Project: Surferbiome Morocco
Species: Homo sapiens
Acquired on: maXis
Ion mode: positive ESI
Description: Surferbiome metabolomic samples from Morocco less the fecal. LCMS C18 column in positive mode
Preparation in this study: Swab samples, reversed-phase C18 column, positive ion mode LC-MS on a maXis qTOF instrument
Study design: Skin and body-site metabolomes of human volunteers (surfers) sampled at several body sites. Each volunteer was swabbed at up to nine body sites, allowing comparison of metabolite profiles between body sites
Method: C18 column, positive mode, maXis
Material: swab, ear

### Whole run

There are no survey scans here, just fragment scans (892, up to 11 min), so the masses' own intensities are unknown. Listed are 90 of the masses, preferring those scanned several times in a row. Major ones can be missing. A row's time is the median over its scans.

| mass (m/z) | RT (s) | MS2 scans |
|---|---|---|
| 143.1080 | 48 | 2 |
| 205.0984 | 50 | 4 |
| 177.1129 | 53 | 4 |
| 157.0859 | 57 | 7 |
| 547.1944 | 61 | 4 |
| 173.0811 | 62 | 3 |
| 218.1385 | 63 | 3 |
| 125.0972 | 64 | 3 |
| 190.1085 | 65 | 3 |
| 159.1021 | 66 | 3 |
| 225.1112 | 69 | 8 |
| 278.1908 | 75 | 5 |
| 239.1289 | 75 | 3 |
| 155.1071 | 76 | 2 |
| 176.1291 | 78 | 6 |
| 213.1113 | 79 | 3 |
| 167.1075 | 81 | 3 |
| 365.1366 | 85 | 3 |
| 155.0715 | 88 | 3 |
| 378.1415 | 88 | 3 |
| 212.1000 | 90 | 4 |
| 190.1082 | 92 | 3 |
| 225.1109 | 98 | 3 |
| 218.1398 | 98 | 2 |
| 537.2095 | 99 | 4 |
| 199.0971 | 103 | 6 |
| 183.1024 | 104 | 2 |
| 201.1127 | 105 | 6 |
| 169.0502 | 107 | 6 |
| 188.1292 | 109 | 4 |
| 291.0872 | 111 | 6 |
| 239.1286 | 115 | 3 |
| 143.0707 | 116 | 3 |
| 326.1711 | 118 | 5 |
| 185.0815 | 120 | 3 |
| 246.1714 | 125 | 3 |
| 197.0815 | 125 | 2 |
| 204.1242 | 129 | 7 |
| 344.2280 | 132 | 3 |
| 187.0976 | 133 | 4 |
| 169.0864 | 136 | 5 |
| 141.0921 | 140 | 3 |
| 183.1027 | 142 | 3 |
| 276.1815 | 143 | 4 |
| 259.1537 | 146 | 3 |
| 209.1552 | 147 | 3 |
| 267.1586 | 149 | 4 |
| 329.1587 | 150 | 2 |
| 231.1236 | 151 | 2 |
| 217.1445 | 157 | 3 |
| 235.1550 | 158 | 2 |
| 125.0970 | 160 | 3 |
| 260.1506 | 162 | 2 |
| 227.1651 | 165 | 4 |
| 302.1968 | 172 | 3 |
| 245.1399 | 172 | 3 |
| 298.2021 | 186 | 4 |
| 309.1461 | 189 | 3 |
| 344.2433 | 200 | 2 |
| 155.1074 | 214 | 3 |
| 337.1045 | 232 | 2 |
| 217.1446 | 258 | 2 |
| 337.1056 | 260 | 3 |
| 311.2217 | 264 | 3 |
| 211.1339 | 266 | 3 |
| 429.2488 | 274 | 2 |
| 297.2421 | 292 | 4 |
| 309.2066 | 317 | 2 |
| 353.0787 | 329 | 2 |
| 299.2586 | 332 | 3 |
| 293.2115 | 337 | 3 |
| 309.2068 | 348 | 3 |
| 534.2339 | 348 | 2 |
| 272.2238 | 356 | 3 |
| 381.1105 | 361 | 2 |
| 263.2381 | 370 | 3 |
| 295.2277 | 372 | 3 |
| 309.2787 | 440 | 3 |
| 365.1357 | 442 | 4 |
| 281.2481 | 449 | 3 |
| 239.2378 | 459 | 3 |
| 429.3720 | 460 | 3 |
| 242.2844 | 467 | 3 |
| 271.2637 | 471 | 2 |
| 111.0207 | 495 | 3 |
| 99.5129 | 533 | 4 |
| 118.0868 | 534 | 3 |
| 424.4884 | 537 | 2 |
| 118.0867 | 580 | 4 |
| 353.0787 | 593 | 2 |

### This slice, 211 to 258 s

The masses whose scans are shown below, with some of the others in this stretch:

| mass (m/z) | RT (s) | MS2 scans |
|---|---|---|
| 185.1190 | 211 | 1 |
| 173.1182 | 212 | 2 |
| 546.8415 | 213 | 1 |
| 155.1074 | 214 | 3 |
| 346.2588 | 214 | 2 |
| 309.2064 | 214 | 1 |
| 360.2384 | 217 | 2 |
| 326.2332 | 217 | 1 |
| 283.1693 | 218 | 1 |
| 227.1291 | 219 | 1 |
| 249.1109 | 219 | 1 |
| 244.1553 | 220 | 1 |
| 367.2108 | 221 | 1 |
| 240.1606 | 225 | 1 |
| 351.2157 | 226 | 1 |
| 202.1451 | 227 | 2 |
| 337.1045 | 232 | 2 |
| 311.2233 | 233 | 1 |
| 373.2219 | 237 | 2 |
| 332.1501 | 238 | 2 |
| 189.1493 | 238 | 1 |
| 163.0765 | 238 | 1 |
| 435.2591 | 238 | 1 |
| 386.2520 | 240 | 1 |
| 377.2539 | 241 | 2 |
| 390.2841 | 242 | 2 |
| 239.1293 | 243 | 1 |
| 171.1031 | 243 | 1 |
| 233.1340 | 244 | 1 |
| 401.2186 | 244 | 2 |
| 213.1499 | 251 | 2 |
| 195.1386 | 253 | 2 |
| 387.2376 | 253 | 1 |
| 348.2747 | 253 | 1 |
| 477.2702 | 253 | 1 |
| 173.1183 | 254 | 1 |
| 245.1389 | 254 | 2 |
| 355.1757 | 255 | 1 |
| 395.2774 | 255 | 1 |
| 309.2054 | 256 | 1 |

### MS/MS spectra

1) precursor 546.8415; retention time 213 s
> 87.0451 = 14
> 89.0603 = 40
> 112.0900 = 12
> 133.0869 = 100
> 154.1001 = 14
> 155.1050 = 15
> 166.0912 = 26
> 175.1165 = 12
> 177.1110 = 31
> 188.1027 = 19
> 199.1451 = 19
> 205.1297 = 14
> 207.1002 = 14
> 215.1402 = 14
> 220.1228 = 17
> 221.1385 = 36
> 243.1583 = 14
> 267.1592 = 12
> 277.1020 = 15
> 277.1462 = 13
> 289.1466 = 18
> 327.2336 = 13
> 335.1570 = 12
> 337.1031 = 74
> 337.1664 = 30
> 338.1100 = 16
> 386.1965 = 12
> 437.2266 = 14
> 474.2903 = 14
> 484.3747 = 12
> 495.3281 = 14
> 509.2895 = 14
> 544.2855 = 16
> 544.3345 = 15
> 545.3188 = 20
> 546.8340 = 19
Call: By mass alone: 89.0603 C4H9O2+, 87.0451 C4H7O2+. Possible markers: 89.0603 (polyethylene glycol unit).

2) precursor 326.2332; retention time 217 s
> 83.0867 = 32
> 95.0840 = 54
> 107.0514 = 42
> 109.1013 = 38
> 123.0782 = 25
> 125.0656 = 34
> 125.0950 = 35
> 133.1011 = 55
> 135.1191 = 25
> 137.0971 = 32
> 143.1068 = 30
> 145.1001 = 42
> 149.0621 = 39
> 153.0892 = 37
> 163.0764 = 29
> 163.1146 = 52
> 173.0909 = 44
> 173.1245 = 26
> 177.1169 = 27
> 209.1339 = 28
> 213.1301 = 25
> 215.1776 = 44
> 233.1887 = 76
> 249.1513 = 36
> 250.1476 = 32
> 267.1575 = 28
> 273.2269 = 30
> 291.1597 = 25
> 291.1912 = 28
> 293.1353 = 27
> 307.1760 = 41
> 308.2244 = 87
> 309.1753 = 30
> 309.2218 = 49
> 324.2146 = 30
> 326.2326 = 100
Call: Best ion formula, uncertain: C18H32NO4+.

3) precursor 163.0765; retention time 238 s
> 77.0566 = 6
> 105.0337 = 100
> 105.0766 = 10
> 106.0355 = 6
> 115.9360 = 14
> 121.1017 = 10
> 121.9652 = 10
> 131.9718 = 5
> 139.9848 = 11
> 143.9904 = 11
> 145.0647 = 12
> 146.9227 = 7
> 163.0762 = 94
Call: Ion C10H11O2+, likely [M+H]+ of C10H10O2; structure open.
Assigned peaks: 105.0337 C7H5O+ loss of C3H6O | 145.0647 C10H9O+ loss of H2O | 163.0762 C10H11O2+ precursor
Chance of each structure for C10H10O2 [M+H]+: 17% 1-cyclopenta-2,4-dien-1-ylidene-5-hydroxypent-3-en-2-one, O=C(C=CCO)C=C1C=CC=C1 | 16% Benzoylacetone, CC(=O)CC(=O)c1ccccc1 | 8% 1-(7-methoxycyclohepta-1,3,4,6-tetraen-1-yl)ethanone, COC1=CC=C=CC=C1C(C)=O | 6% Allyl benzoate, C=CCOC(=O)c1ccccc1 | 53% none of these

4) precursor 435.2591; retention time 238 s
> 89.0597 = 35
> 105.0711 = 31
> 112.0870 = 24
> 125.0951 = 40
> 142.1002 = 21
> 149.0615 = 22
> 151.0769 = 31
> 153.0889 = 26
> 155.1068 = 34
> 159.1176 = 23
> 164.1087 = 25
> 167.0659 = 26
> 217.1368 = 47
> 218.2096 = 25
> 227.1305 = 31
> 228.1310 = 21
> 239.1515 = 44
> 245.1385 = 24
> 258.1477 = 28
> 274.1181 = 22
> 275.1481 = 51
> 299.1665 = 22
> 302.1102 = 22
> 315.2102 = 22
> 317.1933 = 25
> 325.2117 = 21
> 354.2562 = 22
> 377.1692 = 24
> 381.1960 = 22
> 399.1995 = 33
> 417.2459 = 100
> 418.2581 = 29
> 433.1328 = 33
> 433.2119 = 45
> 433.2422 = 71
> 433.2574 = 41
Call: By mass alone: 105.0711 C8H9+, 89.0597 C4H9O2+. Possible markers: 89.0597 (polyethylene glycol unit).

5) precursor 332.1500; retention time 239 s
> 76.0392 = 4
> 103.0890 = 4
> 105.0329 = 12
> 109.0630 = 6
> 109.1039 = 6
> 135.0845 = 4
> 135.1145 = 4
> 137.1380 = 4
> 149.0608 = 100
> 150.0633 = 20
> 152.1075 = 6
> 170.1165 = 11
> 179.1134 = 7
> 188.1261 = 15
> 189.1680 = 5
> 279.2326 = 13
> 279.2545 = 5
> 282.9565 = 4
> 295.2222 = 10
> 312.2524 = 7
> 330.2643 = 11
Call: Best ion formula, uncertain: C18H22NO5+. A better scan would help confirm this.
Assigned peaks: 76.0392 C2H6NO2+ | 105.0329 C7H5O+ | 149.0608 C9H9O2+ loss of C9H13NO3 | 152.1075 C9H14NO+ loss of C9H8O4

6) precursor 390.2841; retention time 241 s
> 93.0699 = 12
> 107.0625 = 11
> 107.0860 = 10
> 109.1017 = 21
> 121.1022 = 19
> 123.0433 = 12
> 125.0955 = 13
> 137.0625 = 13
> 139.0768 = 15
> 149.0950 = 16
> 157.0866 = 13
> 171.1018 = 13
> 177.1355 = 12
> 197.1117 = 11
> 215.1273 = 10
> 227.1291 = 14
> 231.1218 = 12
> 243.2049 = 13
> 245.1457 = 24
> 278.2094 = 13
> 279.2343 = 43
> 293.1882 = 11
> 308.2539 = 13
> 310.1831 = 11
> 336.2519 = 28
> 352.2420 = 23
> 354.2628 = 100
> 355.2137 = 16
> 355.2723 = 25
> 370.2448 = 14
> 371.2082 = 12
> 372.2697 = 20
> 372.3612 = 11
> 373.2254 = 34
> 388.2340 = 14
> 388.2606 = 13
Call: Best ion formula, uncertain: C20H40NO6+. A better scan would help confirm this.

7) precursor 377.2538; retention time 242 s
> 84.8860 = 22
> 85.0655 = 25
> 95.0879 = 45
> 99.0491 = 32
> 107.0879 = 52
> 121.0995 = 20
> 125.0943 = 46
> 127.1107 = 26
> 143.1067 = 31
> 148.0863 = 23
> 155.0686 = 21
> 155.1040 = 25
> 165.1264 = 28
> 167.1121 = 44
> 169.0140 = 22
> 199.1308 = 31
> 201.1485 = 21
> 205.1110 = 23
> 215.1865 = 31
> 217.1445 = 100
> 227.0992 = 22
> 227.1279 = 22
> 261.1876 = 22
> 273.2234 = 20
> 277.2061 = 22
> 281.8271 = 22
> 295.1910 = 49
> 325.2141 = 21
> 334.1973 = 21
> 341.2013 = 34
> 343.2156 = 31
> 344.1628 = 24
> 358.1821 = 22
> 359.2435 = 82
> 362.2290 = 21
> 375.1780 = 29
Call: Losses from the precursor: H2O to 359.2435. By mass alone: 107.0879 C8H11+, 95.0879 C7H11+.

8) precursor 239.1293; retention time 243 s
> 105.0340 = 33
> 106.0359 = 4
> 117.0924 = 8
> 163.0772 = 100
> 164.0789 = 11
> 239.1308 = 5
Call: Ion C13H19O4+, likely [M+H]+ of C13H18O4; structure open. A better scan would help confirm this.
Assigned peaks: 105.0340 C7H5O+ loss of C6H14O3 | 117.0924 C6H13O2+ loss of C7H6O2 | 163.0772 C10H11O2+ loss of C3H8O2 | 239.1308 C13H19O4+ precursor
Chance of each structure for C13H18O4 [M+H]+: 17% 1-(2-hydroxypropoxy)propan-2-yl benzoate, CC(O)COCC(C)OC(=O)c1ccccc1 | 8% 1-(1-hydroxypropan-2-yloxy)propan-2-yl benzoate, CC(CO)OCC(C)OC(=O)c1ccccc1 | 8% 2-(2-hydroxypropoxy)propyl benzoate, CC(O)COC(C)COC(=O)c1ccccc1 | 5% 3-(3-hydroxypropoxy)propyl benzoate, O=C(OCCCOCCCO)c1ccccc1 | 4% 2-(1-hydroxypropan-2-yloxy)propyl benzoate, CC(CO)OC(C)COC(=O)c1ccccc1 | 58% none of these

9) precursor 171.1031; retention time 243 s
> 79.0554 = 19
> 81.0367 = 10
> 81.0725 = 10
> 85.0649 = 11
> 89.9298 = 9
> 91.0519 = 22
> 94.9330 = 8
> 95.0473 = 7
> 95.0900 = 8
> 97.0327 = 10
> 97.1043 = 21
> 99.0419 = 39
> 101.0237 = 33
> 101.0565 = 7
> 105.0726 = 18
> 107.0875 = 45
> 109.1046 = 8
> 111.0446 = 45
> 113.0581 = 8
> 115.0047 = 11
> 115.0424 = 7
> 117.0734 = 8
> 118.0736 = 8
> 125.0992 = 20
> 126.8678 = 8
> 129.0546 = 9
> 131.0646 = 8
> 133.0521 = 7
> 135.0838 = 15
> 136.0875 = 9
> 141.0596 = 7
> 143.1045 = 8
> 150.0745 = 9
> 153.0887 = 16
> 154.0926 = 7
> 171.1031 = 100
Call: The ion is C9H15O3+. A better scan would help confirm this.

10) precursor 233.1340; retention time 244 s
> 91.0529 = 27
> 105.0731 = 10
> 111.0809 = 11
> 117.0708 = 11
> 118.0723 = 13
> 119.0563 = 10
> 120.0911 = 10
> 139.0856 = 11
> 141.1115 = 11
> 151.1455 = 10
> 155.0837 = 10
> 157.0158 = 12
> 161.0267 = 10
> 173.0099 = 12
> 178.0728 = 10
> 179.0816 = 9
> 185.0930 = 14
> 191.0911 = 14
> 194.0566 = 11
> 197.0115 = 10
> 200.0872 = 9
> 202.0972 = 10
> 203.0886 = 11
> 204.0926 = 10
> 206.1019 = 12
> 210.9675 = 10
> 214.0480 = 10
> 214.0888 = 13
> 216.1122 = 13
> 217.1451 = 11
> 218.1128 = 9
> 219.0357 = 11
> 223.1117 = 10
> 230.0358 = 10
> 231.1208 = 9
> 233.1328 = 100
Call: Best ion formula, uncertain: C18H17+. This spectrum alone may not be enough to confirm it. Some main peaks are unassigned, so the spectrum may be mixed.

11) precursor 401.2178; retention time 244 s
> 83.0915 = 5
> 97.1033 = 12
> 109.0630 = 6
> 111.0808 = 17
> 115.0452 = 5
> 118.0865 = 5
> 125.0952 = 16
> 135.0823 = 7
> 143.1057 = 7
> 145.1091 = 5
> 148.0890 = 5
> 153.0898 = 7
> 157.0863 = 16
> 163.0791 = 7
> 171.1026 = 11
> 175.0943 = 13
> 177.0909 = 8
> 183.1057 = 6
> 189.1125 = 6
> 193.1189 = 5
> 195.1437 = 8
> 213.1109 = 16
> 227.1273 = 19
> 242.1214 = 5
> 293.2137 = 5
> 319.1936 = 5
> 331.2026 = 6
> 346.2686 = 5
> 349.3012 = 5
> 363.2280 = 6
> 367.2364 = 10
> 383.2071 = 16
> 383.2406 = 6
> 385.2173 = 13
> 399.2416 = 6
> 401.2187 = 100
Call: Losses from the precursor: H2O to 383.2071. By mass alone: 118.0865 C5H12NO2+, 97.1033 C7H13+.

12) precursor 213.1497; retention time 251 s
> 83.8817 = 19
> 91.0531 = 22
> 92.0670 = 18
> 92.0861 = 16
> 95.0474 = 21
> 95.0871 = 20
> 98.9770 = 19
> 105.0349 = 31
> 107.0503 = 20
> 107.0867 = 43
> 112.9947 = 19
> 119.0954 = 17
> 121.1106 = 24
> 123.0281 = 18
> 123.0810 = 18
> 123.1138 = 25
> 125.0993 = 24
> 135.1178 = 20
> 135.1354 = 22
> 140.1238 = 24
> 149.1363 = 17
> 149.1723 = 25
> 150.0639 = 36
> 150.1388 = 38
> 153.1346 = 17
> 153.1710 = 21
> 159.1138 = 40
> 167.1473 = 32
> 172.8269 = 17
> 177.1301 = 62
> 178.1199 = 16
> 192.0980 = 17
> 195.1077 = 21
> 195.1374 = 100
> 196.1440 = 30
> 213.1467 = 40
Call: Best ion formula, uncertain: C12H21O3+. Some main peaks are unassigned, so the spectrum may be mixed.

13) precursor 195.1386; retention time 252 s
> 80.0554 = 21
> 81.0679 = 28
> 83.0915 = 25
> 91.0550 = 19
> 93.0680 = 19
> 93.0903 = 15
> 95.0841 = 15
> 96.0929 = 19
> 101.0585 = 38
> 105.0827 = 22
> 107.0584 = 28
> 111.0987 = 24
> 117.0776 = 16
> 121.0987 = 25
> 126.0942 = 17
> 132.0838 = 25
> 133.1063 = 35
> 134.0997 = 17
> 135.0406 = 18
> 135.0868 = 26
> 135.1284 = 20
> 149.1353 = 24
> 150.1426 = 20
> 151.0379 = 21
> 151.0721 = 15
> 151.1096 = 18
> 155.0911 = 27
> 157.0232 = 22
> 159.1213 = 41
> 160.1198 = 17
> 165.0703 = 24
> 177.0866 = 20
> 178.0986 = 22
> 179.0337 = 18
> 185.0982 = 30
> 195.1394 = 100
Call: The ion is C12H19O2+. A better scan would help confirm this. Some main peaks are unassigned, so the spectrum may be mixed.

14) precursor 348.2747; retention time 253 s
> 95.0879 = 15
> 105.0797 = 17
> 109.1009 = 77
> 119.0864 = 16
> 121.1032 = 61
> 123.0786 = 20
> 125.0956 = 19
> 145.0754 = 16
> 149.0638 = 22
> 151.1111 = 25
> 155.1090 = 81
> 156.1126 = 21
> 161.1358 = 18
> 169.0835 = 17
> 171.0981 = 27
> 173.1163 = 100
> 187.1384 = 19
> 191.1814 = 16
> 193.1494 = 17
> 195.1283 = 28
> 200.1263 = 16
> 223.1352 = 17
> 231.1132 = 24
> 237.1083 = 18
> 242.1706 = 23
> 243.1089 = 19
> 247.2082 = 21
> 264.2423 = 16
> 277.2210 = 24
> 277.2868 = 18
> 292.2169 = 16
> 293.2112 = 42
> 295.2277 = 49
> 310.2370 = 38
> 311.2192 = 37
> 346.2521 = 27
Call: Best ion formula, uncertain: C18H38NO5+.

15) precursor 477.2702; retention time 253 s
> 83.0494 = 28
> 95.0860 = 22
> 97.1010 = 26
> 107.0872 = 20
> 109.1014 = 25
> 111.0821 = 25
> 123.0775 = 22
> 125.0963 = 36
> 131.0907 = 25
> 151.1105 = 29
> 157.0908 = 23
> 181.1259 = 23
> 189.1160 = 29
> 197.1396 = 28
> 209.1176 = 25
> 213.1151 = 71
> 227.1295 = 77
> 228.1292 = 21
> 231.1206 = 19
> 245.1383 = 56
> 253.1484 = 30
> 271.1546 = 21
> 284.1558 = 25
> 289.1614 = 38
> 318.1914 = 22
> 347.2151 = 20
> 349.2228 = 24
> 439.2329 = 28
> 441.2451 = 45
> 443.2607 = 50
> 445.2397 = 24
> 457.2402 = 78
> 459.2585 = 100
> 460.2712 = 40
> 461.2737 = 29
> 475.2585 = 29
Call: Losses from the precursor: H2O to 459.2585. By mass alone: 107.0872 C8H11+, 97.1010 C7H13+.

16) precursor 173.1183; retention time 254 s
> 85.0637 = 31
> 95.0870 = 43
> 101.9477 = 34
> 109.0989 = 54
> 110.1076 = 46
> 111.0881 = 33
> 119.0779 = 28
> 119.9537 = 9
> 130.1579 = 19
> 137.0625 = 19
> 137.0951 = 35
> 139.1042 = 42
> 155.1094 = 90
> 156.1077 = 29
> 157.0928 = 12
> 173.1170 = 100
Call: Ion C9H17O3+, likely [M+H]+ of C9H16O3; structure open.

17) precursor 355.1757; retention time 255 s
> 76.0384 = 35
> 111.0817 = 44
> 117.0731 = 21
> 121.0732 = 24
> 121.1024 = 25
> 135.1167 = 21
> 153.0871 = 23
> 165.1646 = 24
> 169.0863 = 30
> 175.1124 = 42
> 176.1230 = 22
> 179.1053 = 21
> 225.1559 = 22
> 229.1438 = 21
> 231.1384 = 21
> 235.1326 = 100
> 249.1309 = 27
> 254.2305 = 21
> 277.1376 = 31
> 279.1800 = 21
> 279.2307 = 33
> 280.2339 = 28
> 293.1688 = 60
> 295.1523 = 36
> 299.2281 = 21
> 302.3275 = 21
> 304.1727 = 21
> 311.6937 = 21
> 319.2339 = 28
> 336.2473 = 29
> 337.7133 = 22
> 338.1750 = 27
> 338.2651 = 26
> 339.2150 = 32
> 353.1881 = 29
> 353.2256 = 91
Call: Losses from the precursor: C2H4O2 to 295.1523, C6H12O6 to 175.1124. By mass alone: 76.0384 C2H6NO2+.

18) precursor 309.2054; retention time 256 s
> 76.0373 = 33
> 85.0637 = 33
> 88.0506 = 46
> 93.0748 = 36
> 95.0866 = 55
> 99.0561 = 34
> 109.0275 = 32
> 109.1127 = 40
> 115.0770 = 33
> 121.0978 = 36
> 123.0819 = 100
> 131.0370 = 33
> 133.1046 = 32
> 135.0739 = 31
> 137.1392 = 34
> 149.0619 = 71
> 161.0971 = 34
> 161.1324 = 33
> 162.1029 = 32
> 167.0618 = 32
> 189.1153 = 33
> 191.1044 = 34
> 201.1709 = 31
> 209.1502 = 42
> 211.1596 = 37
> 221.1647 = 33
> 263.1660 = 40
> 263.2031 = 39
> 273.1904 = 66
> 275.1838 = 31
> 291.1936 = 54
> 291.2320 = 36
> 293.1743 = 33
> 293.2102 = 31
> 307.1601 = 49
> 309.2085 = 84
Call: Best ion formula, uncertain: C18H29O4+. A better scan would help confirm this. Some main peaks are unassigned, so the spectrum may be mixed.

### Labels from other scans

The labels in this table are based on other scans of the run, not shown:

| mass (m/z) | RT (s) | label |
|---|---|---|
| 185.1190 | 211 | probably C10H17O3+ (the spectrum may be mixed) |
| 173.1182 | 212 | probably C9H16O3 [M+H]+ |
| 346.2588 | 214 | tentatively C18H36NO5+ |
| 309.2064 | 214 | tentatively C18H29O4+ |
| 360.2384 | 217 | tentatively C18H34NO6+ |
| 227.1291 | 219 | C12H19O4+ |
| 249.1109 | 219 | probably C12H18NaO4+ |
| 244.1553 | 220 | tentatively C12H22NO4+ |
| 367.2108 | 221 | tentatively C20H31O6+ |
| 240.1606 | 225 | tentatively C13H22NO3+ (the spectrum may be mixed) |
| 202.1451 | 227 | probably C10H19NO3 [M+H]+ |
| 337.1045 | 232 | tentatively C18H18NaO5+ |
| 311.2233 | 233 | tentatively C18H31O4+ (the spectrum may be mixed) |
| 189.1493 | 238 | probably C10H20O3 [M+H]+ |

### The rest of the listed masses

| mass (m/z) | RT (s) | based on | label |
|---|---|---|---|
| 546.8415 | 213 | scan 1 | unlabelled |
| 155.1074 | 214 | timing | probably [M+H-H2O]+ of the molecule that gives 173.1182 (C9H16O3) |
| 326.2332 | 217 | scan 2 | tentatively C18H32NO4+ |
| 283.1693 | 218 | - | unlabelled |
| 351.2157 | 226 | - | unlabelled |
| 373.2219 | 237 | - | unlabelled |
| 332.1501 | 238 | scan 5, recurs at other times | tentatively C18H22NO5+ (perhaps background, or a peak's tail) |
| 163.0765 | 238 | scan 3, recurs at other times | probably C10H10O2 [M+H]+ (perhaps background, or a peak's tail) |
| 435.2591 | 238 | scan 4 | unlabelled |
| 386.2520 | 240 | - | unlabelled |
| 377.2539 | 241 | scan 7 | unlabelled |
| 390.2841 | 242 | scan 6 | tentatively C20H40NO6+ |
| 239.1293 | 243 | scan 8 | probably C13H18O4 [M+H]+ |
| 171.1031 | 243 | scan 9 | probably C9H15O3+ |
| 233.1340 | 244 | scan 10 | tentatively C18H17+ (the spectrum may be mixed) |
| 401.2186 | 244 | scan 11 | unlabelled |
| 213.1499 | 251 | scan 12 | tentatively C12H21O3+ (the spectrum may be mixed) |
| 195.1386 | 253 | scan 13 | probably C12H19O2+ (the spectrum may be mixed) |
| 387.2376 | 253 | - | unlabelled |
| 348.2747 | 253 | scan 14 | tentatively C18H38NO5+ |
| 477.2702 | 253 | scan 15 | unlabelled |
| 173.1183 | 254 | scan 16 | probably C9H16O3 [M+H]+ |
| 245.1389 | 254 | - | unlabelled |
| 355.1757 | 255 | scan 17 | unlabelled |
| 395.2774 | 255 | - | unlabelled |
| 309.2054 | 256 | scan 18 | tentatively C18H29O4+ (the spectrum may be mixed) |

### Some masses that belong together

- At 212 s, 2 masses probably come from one molecule, C9H16O3: 173.1182 [M+H]+ and 155.1074 [M+H-H2O]+.